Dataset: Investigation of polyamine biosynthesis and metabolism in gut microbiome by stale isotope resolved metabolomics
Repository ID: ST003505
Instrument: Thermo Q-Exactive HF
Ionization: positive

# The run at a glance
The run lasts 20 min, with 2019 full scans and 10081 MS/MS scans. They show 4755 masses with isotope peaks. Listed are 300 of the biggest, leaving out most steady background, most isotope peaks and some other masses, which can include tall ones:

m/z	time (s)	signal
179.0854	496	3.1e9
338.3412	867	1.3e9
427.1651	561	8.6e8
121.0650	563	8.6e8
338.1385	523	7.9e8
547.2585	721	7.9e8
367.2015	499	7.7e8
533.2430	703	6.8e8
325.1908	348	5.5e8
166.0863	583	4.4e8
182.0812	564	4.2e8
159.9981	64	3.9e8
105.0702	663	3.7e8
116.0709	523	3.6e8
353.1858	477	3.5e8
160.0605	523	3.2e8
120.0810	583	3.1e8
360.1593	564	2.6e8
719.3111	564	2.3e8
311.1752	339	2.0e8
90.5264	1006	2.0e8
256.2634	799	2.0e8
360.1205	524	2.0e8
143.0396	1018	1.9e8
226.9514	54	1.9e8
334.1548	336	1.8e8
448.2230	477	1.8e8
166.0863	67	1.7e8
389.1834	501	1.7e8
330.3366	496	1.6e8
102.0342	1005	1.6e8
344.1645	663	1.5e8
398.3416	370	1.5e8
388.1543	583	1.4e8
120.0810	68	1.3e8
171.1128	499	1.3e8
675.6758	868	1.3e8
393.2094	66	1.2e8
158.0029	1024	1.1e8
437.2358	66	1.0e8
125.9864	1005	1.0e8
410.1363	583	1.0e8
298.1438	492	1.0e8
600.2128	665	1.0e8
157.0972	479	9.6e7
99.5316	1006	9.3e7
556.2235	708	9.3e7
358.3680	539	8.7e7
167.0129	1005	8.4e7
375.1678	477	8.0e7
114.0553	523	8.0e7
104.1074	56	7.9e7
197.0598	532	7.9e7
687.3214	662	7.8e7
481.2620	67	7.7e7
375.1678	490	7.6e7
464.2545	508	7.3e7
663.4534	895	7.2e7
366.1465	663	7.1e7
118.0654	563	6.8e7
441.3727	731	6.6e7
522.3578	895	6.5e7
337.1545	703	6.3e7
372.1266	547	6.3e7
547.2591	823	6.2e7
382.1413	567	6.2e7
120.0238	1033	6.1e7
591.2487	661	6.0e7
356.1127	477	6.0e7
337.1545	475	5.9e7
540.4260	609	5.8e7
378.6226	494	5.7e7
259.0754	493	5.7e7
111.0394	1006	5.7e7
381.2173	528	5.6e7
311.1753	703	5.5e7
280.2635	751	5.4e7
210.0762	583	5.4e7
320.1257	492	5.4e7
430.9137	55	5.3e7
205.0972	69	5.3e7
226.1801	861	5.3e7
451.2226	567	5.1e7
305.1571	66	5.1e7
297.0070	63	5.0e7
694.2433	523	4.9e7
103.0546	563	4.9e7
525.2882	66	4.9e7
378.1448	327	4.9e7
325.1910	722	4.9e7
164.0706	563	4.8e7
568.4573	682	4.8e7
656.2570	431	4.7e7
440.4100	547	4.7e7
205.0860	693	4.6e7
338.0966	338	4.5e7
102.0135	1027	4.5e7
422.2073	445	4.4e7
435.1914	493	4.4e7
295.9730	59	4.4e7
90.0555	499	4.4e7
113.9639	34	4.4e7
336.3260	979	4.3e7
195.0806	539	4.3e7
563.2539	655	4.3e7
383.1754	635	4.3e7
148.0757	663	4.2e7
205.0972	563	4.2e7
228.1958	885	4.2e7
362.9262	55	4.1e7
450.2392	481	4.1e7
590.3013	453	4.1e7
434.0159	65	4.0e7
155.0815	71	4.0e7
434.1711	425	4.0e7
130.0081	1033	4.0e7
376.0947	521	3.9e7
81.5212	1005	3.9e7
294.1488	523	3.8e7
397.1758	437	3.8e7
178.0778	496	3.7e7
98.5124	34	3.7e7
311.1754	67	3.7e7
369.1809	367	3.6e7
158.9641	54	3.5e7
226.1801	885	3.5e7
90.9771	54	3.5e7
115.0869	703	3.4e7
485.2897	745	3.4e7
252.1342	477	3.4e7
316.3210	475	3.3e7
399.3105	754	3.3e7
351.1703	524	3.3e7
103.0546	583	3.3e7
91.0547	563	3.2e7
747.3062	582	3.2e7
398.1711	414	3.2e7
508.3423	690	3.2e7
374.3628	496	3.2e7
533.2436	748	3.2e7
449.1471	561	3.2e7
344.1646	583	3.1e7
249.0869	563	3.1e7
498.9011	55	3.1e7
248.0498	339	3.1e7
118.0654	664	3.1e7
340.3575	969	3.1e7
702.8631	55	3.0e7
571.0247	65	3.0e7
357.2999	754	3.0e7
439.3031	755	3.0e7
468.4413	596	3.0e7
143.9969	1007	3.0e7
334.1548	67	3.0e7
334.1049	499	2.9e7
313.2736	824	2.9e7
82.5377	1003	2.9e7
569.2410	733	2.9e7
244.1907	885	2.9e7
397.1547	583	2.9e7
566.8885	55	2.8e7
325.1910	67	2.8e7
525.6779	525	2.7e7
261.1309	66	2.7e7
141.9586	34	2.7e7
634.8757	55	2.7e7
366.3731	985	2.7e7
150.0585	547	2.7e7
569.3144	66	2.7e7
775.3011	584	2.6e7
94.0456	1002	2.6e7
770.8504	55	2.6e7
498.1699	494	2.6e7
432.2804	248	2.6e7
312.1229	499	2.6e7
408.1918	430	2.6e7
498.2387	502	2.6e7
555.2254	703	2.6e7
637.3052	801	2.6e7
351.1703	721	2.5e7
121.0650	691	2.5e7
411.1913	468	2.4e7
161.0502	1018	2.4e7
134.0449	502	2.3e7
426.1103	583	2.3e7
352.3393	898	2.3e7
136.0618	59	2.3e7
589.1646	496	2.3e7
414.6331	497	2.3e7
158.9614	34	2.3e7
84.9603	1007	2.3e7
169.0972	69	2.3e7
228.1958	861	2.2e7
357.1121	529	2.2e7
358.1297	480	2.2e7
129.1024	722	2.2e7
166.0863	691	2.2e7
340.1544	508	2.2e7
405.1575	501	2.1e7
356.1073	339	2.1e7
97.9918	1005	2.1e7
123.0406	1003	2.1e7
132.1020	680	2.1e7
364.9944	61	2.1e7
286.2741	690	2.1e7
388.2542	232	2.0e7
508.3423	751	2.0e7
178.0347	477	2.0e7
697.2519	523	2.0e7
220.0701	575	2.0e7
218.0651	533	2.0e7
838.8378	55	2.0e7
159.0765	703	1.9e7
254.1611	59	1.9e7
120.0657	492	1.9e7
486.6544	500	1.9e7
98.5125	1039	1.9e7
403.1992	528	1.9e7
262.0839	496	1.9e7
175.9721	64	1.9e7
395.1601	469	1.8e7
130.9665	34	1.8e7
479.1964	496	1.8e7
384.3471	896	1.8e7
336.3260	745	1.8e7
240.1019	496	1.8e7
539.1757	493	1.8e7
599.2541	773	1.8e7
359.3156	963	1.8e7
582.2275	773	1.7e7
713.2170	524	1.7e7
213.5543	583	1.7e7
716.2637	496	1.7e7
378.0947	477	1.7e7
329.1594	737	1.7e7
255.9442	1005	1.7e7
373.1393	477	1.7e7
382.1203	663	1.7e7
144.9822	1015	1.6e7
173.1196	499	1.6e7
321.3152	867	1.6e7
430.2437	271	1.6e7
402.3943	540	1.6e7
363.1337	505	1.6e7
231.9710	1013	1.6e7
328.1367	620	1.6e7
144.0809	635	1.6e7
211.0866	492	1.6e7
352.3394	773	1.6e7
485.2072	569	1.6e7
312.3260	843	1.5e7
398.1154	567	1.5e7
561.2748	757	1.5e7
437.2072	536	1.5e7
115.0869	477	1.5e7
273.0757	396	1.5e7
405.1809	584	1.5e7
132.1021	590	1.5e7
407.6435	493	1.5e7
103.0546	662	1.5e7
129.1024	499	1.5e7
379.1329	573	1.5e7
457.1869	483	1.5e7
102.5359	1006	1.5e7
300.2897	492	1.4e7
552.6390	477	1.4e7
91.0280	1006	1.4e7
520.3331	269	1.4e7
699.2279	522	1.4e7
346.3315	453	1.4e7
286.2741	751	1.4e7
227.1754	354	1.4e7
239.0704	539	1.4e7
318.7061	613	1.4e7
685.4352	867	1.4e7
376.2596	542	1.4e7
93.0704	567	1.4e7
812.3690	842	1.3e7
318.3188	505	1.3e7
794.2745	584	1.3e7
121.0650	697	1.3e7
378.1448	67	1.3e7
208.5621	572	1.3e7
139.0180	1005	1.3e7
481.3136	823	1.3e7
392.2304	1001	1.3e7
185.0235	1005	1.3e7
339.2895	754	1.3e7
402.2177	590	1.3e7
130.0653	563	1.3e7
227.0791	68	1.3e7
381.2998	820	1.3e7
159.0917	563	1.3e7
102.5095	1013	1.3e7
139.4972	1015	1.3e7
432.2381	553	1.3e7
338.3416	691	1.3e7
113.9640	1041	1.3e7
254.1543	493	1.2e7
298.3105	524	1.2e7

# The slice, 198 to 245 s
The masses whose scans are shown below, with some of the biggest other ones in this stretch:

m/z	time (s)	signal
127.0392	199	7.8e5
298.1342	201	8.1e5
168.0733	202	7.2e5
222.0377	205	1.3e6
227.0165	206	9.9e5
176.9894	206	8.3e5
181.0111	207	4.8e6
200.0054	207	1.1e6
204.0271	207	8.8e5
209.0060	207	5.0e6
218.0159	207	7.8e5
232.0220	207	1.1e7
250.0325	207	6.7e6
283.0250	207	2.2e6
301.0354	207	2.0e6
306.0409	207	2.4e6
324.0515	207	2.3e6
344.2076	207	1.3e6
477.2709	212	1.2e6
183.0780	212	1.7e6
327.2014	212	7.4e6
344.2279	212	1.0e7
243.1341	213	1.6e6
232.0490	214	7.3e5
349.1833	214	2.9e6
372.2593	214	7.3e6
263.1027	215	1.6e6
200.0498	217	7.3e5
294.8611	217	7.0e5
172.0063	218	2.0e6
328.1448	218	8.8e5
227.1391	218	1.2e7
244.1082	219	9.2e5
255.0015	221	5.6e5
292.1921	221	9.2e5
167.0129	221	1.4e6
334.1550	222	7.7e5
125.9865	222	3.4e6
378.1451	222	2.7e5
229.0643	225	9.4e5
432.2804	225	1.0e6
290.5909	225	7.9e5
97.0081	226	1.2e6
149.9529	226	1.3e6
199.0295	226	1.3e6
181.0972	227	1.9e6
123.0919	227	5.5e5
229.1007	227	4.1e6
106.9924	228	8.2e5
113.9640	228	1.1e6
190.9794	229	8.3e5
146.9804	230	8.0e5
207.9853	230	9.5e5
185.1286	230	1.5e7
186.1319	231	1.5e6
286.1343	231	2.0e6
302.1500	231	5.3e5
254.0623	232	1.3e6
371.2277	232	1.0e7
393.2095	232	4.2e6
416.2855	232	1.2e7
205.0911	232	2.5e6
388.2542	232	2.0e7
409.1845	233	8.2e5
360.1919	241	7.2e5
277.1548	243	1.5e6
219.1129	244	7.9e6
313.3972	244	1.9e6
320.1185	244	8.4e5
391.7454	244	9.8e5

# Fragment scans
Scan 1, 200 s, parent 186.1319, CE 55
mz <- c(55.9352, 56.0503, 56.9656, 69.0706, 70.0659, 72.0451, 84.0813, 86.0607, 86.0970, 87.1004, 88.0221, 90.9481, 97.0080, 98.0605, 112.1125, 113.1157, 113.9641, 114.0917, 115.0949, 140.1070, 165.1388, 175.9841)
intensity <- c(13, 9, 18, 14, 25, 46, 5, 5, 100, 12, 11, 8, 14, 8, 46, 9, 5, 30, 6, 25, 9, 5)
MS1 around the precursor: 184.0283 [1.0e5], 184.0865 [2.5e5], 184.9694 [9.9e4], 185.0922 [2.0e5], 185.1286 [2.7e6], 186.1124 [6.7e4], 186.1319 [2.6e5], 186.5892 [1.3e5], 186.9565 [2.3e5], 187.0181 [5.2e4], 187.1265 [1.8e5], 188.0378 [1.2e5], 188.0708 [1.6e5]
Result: The ion is C9H17N2O2+. What was isolated is the M+1 isotope of that ion. (p = 0.94)

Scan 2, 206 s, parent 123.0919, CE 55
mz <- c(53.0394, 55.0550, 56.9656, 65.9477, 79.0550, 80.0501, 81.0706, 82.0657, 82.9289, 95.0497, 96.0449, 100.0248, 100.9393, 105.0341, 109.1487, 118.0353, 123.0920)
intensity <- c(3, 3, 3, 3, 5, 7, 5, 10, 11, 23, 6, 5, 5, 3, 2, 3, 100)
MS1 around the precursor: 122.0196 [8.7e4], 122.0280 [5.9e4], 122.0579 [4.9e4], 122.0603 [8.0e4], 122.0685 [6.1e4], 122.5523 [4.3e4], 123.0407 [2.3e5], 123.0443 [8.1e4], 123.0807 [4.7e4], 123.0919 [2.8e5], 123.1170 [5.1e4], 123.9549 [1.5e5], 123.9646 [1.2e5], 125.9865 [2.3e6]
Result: Best ion formula, uncertain: C7H11N2+. This spectrum alone may not be enough to confirm it. The spectrum may be mixed.

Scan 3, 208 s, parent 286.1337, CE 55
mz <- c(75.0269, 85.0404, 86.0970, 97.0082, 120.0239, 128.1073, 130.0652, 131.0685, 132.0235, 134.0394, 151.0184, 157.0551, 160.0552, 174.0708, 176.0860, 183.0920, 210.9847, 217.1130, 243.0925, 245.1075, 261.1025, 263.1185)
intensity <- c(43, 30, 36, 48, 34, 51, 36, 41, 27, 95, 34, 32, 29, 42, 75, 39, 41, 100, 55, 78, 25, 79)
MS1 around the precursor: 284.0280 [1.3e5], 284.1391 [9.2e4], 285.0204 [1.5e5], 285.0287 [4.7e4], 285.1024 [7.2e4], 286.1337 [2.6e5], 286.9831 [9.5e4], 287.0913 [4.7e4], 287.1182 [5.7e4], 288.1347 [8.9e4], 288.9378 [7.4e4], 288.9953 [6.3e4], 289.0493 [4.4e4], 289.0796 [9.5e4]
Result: Low-mass fragments fit 128.1073 C7H14NO+, 86.0970 C5H12N+, 85.0404 C3H5N2O+. Often a marker: 86.0970 (leucine or isoleucine immonium); isomers are possible. Formula: undetermined. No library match.

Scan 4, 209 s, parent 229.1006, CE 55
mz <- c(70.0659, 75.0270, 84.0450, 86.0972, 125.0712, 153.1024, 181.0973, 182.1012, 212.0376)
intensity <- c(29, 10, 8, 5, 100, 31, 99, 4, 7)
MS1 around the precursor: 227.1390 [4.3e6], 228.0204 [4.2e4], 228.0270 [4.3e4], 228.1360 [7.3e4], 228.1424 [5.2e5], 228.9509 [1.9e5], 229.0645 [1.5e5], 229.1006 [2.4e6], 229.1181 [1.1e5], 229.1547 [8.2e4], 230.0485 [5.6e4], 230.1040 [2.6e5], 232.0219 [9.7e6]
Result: [M+H]+ of C10H16N2O2S; a weak lead is cyclo(methionylpropyl), CSCCC1NC(=O)C2CCCN2C1=O or something close to it. (p = 0.57).
Peak formulas, by exact mass: m/z 70.0659 C4H8N+ (C6H9NO2S lost) | m/z 75.0270 C3H7S+ (C7H10N2O2 lost) | m/z 84.0450 C4H6NO+ (C6H11NOS lost) | m/z 86.0972 C5H12N+ (C5H5NO2S lost) | m/z 125.0712 C6H9N2O+ (C4H8OS lost) | m/z 153.1024 C8H13N2O+ (C2H4OS lost) | m/z 181.0973 C9H13N2O2+ (CH4S lost)

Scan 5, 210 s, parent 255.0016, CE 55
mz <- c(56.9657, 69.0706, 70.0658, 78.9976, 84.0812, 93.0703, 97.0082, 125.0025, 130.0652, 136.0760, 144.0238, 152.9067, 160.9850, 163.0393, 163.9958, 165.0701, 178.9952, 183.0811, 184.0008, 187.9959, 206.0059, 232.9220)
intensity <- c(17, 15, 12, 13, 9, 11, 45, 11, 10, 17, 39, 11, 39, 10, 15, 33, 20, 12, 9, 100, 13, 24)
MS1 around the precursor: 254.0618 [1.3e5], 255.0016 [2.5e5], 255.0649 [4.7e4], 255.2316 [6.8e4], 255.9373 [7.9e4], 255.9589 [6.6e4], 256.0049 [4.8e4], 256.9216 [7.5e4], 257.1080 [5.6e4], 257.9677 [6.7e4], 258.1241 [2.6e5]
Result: Formula: undetermined. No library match.

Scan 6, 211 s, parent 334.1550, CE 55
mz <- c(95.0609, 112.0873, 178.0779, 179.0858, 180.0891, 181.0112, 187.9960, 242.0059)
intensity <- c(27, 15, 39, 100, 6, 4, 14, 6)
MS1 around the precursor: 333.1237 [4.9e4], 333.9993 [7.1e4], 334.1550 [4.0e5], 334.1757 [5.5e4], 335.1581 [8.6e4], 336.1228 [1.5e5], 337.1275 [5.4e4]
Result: C20H20N3O2+; most likely C20H19N3O2 as [M+H]+. No structure assigned. (p = 0.97).
Peak formulas, by exact mass: m/z 95.0609 C5H7N2+ | m/z 112.0873 C5H10N3+ | m/z 178.0779 C14H10+• | m/z 179.0858 C14H11+ (C6H9N3O2 lost)

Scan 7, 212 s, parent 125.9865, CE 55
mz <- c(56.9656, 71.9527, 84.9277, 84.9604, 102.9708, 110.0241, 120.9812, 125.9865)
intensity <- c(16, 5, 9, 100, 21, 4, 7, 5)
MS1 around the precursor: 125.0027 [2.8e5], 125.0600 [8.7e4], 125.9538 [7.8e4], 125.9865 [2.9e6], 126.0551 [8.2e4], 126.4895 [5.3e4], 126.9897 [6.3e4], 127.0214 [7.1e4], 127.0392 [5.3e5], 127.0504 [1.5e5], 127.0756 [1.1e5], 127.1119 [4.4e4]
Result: Reads as calcium adduct ion (CaC3H4NO2+). (p = 0.65)

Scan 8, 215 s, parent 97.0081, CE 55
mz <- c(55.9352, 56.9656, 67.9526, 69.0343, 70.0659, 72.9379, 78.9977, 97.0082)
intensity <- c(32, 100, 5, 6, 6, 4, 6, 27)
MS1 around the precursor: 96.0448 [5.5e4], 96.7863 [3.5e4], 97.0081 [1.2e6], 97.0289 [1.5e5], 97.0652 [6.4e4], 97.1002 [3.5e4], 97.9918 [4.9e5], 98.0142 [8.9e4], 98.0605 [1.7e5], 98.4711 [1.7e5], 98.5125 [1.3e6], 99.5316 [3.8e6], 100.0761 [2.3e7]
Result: Reads as inorganic or metal-containing ion. (p = 0.80)

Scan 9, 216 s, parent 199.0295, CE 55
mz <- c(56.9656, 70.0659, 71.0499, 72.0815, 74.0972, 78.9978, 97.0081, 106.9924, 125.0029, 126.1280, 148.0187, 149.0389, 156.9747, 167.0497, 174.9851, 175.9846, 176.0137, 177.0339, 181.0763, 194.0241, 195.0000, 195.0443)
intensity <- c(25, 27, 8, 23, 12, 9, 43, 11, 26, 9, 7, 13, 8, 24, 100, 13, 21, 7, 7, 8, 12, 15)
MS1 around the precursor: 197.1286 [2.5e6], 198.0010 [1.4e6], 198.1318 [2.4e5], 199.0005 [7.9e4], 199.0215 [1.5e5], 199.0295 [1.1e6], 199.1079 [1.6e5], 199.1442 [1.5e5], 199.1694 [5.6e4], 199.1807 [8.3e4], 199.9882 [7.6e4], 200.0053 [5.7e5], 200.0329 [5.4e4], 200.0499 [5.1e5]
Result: Low-mass fragments fit 71.0499 C4H7O+. Formula: undetermined. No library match.

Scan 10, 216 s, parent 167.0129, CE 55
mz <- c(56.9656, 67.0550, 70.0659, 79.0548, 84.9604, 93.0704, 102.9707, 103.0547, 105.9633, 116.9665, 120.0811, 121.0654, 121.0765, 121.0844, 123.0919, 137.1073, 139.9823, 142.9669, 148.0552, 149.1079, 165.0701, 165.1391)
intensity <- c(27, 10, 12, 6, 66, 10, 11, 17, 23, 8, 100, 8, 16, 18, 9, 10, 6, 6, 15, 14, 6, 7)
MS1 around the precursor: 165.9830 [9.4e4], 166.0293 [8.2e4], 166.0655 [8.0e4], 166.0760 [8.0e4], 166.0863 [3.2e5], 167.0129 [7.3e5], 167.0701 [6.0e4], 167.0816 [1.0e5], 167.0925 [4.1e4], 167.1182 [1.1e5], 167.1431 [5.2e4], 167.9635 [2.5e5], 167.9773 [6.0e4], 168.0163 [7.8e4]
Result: Formula: undetermined. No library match.

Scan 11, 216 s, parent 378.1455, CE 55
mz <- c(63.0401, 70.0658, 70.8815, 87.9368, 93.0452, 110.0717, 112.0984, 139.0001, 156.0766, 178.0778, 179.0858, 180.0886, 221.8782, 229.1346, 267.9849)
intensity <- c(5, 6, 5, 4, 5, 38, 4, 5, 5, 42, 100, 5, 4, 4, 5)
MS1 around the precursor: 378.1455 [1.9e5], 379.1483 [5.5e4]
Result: C21H20N3O4+; most likely C21H19N3O4 as [M+H]+. No structure assigned. (p = 0.94).
Possible structures for C21H19N3O4 [M+H]+ (probability): O=C(NC(Cc1cnc[nH]1)C(=O)O)OCC1c2ccccc2-c2ccccc21: 54% | NC(Cc1cnc[nH]1)(C(=O)O)C(=O)OCC1c2ccccc2-c2ccccc21: 4% | O=C(NC(Cc1ccn[nH]1)C(=O)O)OCC1c2ccccc2-c2ccccc21: 4% | O=C(NC(Cn1cccn1)C(=O)O)OCC1c2ccccc2-c2ccccc21: 3% | something else: 35%
Peak formulas, by exact mass: m/z 70.0658 C4H8N+ | m/z 93.0452 C5H5N2+ | m/z 110.0717 C5H8N3+ | m/z 156.0766 C6H10N3O2+ | m/z 178.0778 C14H10+• | m/z 179.0858 C14H11+ (C7H9N3O4 lost)

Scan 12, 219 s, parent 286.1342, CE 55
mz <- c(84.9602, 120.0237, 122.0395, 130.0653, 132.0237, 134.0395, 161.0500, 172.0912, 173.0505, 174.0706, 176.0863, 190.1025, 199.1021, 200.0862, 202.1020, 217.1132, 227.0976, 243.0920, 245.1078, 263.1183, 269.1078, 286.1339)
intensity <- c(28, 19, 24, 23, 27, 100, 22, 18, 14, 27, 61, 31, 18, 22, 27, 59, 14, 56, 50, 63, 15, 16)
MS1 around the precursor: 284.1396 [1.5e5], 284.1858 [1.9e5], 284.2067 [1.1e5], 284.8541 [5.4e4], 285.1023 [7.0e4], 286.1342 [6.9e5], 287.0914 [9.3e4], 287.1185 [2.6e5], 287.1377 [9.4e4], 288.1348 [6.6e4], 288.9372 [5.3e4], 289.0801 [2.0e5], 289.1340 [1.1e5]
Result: Precursor loses NH3 to 269.1078. Low-mass fragments fit 130.0653 C9H8N+. Often a marker: 130.0653 (indole methylene); isomers are possible. Formula: undetermined. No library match.

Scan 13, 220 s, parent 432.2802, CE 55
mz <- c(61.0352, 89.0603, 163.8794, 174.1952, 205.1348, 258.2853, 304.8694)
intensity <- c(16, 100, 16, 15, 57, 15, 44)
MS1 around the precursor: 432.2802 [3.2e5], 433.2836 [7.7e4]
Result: The ion is C18H42NO10+. A better scan would help confirm this. Much of the strong signal is not assigned to this ion.

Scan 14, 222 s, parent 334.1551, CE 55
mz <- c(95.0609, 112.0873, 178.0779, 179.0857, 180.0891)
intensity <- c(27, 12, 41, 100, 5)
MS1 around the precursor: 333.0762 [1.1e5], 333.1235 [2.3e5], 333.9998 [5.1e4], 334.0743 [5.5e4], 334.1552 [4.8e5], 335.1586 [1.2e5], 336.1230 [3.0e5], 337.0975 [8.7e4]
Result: C20H20N3O2+; most likely C20H19N3O2 as [M+H]+. No structure assigned. (p = 0.98). Likely class: Fluorenes.
Peak formulas, by exact mass: m/z 95.0609 C5H7N2+ | m/z 112.0873 C5H10N3+ | m/z 178.0779 C14H10+• | m/z 179.0857 C14H11+ (C6H9N3O2 lost)

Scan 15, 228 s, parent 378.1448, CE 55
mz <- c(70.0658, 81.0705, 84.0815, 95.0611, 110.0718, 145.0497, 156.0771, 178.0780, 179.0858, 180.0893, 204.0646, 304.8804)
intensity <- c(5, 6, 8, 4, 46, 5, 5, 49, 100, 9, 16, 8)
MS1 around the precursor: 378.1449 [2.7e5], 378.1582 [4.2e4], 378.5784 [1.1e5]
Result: C21H20N3O4+; most likely C21H19N3O4 as [M+H]+. No structure assigned. (p = 0.94).
Possible structures for C21H19N3O4 [M+H]+ (probability): O=C(NC(Cc1cnc[nH]1)C(=O)O)OCC1c2ccccc2-c2ccccc21: 54% | NC(Cc1cnc[nH]1)(C(=O)O)C(=O)OCC1c2ccccc2-c2ccccc21: 4% | O=C(NC(Cc1ccn[nH]1)C(=O)O)OCC1c2ccccc2-c2ccccc21: 4% | O=C(NC(Cn1cccn1)C(=O)O)OCC1c2ccccc2-c2ccccc21: 3% | something else: 35%
Peak formulas, by exact mass: m/z 70.0658 C4H8N+ | m/z 81.0705 C6H9+ | m/z 84.0815 C5H10N+ | m/z 95.0611 C5H7N2+ | m/z 110.0718 C5H8N3+ | m/z 145.0497 C6H9O4+ | m/z 156.0771 C6H10N3O2+ | m/z 178.0780 C14H10+• | m/z 179.0858 C14H11+ (C7H9N3O4 lost)

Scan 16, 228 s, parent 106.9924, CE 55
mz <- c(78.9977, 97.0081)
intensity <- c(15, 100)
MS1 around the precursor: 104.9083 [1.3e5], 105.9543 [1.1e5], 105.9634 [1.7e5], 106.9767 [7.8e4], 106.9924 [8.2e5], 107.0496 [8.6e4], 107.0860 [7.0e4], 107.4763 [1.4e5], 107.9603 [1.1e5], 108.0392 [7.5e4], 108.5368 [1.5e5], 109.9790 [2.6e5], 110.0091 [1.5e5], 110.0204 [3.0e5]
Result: Reads as aluminium adduct ion (AlCH4O4+). (p = 0.80)

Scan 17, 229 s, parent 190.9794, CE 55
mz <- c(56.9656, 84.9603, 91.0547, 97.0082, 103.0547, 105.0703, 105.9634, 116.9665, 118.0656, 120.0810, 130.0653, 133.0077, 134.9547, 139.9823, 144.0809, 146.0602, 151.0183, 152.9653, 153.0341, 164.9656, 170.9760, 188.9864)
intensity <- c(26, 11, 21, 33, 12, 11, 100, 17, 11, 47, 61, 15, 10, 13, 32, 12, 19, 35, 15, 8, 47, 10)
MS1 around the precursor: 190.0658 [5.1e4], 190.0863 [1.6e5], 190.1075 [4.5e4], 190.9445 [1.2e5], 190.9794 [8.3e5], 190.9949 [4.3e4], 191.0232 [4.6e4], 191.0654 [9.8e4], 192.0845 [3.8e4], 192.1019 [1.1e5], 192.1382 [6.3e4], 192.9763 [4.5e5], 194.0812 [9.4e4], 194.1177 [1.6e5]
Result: Formula: undetermined. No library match.

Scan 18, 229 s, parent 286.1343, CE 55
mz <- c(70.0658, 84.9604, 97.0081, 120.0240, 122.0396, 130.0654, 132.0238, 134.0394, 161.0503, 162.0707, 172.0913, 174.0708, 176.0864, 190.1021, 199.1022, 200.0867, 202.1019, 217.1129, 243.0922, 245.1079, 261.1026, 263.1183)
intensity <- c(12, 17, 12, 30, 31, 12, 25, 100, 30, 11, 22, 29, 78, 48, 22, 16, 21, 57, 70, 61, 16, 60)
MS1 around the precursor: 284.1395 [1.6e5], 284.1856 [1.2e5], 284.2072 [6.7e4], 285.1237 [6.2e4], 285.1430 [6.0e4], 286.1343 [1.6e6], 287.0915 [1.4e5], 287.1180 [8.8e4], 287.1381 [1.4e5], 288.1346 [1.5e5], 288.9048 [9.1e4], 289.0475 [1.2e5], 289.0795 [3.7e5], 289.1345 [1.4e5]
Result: Low-mass fragments fit 130.0654 C9H8N+, 70.0658 C4H8N+. Formula: undetermined. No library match.

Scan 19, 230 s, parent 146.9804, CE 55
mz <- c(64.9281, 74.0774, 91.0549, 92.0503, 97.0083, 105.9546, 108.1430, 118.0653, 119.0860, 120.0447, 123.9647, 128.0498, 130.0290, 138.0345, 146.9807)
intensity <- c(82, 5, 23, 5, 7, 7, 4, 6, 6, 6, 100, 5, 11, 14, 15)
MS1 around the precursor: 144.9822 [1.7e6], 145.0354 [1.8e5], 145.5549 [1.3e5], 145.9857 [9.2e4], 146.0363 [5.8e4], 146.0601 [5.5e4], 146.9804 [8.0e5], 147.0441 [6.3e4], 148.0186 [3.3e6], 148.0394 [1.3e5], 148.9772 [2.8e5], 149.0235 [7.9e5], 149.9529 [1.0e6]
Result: Reads as inorganic or metal-containing ion. (p = 0.80)

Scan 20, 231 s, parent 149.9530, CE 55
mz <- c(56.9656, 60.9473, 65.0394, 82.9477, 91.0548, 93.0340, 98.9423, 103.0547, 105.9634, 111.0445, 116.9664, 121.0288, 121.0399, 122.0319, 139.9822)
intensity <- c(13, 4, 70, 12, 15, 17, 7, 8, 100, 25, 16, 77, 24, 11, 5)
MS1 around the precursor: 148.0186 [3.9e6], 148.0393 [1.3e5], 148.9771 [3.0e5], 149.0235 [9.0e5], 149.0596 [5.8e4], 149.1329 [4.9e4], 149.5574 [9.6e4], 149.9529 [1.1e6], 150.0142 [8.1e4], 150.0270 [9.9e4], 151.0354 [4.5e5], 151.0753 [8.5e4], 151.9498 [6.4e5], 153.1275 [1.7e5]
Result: Precursor loses CO2 to 105.9634. Formula: undetermined. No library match.

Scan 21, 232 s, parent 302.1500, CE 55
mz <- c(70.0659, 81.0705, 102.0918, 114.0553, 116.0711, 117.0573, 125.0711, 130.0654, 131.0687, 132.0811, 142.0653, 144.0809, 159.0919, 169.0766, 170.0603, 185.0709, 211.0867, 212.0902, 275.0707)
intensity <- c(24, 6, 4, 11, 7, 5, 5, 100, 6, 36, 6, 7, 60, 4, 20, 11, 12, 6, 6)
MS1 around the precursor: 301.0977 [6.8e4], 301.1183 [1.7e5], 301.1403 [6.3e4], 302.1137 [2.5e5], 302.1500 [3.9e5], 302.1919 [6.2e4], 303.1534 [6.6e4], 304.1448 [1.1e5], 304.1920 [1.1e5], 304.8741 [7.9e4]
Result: [M+H]+ of C16H19N3O3; a weak lead is trp-pro, NC(Cc1c[nH]c2ccccc12)C(=O)N1CCCC1C(=O)O or something close to it. (p = 0.60). Likely class: Carboxylic acids and derivatives.
Peak formulas, by exact mass: m/z 70.0659 C4H8N+ | m/z 81.0705 C6H9+ | m/z 102.0918 C5H12NO+ | m/z 114.0553 C5H8NO2+ (C11H12N2O lost) | m/z 116.0711 C5H10NO2+ (C11H10N2O lost) | m/z 125.0711 C6H9N2O+ (C10H11NO2 lost) | m/z 130.0654 C9H8N+ (C7H12N2O3 lost) | m/z 132.0811 C9H10N+ (C7H10N2O3 lost) | m/z 142.0653 C10H8N+ (C6H12N2O3 lost) | m/z 144.0809 C10H10N+ (C6H10N2O3 lost) | m/z 159.0919 C10H11N2+ (C6H9NO3 lost) | m/z 169.0766 C11H9N2+ (C5H11NO3 lost) | m/z 170.0603 C11H8NO+ (C5H12N2O2 lost) | m/z 185.0709 C11H9N2O+ (C5H11NO2 lost) | m/z 211.0867 C13H11N2O+ (C3H9NO2 lost)

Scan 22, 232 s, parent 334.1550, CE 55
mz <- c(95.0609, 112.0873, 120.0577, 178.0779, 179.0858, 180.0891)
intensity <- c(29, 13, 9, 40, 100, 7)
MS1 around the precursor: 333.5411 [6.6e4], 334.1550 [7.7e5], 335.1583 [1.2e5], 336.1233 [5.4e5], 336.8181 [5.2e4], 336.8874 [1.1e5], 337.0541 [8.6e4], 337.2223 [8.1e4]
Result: C20H20N3O2+; most likely C20H19N3O2 as [M+H]+. No structure assigned. (p = 0.99).
Peak formulas, by exact mass: m/z 95.0609 C5H7N2+ | m/z 112.0873 C5H10N3+ | m/z 178.0779 C14H10+• | m/z 179.0858 C14H11+ (C6H9N3O2 lost)

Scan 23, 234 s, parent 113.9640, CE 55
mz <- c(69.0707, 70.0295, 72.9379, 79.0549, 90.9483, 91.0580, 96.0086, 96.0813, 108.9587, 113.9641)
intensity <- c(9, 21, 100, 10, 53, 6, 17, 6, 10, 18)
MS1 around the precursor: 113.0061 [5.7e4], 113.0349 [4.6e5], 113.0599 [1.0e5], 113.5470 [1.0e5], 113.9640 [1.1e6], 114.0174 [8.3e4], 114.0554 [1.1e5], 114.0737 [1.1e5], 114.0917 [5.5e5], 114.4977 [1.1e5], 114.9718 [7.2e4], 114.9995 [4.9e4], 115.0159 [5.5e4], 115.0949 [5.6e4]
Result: Reads as iron adduct ion (FeC2H4NO+). (p = 0.97)

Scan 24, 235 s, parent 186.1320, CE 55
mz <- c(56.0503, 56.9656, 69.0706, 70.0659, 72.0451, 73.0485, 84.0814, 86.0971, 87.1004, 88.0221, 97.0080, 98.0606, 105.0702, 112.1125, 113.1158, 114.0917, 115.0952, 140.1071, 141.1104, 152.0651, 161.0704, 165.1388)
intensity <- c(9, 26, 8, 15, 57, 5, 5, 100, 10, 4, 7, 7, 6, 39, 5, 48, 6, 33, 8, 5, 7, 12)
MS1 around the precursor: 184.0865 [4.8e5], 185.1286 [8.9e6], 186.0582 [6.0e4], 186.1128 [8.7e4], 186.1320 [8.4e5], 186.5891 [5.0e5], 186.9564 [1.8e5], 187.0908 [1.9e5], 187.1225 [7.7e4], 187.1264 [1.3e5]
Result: The ion is C9H17N2O2+. What was isolated is the M+1 isotope of that ion. (p = 0.96)

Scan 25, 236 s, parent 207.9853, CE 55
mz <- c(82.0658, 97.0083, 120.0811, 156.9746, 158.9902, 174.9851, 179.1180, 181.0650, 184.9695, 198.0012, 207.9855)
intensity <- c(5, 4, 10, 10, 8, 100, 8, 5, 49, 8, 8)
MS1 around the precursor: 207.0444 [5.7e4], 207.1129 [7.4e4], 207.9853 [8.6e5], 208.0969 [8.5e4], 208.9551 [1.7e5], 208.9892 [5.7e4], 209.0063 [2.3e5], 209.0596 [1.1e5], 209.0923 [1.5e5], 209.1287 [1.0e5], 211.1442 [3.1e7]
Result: Reads as inorganic or metal-containing ion. (p = 0.80)

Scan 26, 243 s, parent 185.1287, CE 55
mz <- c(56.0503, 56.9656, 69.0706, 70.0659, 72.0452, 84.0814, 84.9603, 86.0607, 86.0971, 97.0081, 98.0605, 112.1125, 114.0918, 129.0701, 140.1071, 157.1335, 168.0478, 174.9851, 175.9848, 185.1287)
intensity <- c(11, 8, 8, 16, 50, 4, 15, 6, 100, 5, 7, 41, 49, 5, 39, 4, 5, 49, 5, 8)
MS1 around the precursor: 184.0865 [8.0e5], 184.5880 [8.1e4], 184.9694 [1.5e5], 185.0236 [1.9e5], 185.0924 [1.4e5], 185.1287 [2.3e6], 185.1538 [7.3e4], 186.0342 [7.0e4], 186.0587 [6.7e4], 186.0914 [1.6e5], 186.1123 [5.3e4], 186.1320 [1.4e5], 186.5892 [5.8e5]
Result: The ion is C9H17N2O2+. (p = 0.98).
Possible structures for C9H16N2O2 [M+H]+ (probability): 3-methyl-6-(2-methylpropyl)piperazine-2,5-dione, CC(C)CC1NC(=O)C(C)NC1=O: 18% | something else: 82%
Peak formulas, by exact mass: m/z 56.0503 C3H6N+ (C6H11NO2 lost) | m/z 69.0706 C5H9+ (C4H8N2O2 lost) | m/z 70.0659 C4H8N+ (C5H9NO2 lost) | m/z 72.0452 C3H6NO+ (C6H11NO lost) | m/z 84.0814 C5H10N+ (C4H7NO2 lost) | m/z 86.0607 C4H8NO+ (C5H9NO lost) | m/z 86.0971 C5H12N+ (C4H5NO2 lost) | m/z 98.0605 C5H8NO+ (C4H9NO lost) | m/z 112.1125 C7H14N+ (C2H3NO2 lost) | m/z 114.0918 C6H12NO+ (C3H5NO lost) | m/z 140.1071 C8H14NO+ (CH3NO lost) | m/z 157.1335 C8H17N2O+ (CO lost) | m/z 185.1287 C9H17N2O2+ (precursor)

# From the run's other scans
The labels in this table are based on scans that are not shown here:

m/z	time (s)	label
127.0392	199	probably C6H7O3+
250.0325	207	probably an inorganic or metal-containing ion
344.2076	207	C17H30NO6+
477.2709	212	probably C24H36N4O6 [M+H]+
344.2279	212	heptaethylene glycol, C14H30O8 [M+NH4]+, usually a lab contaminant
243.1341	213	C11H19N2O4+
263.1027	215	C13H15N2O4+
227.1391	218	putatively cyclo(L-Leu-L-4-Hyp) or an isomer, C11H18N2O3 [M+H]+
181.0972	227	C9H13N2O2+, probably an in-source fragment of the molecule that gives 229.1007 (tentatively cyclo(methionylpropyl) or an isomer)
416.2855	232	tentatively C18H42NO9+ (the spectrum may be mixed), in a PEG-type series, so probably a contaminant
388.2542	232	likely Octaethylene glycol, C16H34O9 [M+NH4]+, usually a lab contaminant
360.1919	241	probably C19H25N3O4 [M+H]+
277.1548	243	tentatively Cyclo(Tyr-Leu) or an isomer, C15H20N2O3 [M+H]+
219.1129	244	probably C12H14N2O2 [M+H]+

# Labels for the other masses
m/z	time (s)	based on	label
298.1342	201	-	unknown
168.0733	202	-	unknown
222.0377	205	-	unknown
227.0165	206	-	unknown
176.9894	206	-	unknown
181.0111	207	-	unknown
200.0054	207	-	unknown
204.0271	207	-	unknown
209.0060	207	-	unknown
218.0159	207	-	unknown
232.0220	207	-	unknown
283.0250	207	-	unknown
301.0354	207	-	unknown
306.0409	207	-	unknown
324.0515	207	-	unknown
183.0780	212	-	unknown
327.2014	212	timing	probably [M+H]+ of the molecule that gives 344.2279 (heptaethylene glycol), usually a lab contaminant
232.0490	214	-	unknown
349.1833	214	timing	probably [M+Na]+ of the molecule that gives 344.2279 (heptaethylene glycol), usually a lab contaminant
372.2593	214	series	probably an ethoxylated polymer, one of a series 44.026 Da apart in neutral mass
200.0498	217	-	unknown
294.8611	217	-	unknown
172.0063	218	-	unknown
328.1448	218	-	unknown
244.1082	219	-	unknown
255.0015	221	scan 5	unknown
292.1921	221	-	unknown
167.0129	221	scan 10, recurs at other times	unknown (perhaps background, or a peak's tail)
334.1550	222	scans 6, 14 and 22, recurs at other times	probably C20H19N3O2 [M+H]+ (perhaps background, or a peak's tail)
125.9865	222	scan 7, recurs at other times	probably a calcium adduct ion (perhaps background, or a peak's tail)
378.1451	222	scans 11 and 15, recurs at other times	probably C21H19N3O4 [M+H]+ (perhaps background, or a peak's tail)
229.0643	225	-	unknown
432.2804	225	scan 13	probably C18H42NO10+ (the spectrum may be mixed)
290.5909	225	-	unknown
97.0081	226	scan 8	probably an inorganic or metal-containing ion
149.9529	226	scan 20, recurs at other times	unknown (perhaps background, or a peak's tail)
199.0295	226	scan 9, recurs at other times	unknown (perhaps background, or a peak's tail)
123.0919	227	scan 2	tentatively C7H11N2+ (the spectrum may be mixed)
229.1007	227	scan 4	tentatively cyclo(methionylpropyl) or an isomer, C10H16N2O2S [M+H]+
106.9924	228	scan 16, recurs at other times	probably an aluminium adduct ion (perhaps background, or a peak's tail)
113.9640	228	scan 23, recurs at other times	probably an iron adduct ion (perhaps background, or a peak's tail)
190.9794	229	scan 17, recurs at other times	unknown (perhaps background, or a peak's tail)
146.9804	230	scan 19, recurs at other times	probably an inorganic or metal-containing ion (perhaps background, or a peak's tail)
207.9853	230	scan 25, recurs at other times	probably an inorganic or metal-containing ion (perhaps background, or a peak's tail)
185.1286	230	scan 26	C9H17N2O2+
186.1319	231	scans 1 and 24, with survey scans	probably an isotope peak of 185.1286
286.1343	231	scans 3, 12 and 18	unknown
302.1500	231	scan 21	tentatively trp-pro or an isomer, C16H19N3O3 [M+H]+
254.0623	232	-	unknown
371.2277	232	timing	probably [M+H]+ of the molecule that gives 388.2542 (likely Octaethylene glycol), usually a lab contaminant
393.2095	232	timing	probably [M+Na]+ of the molecule that gives 388.2542 (likely Octaethylene glycol), usually a lab contaminant
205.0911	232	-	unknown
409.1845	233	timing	probably [M+K]+ of the molecule that gives 388.2542 (likely Octaethylene glycol), usually a lab contaminant
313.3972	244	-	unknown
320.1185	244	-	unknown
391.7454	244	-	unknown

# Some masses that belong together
- At 212 s, 3 masses probably come from one molecule, heptaethylene glycol (C14H30O8), usually a lab contaminant: 344.2279 [M+NH4]+, 327.2014 [M+H]+ and 349.1833 [M+Na]+.
- At 227 s, 2 masses probably come from one molecule, tentatively cyclo(methionylpropyl) or an isomer (C10H16N2O2S): 229.1007 [M+H]+ and 181.0972 fragment.
- At 232 s, 4 masses probably come from one molecule, likely Octaethylene glycol (C16H34O9), usually a lab contaminant: 388.2542 [M+NH4]+, 371.2277 [M+H]+, 393.2095 [M+Na]+ and 409.1845 [M+K]+.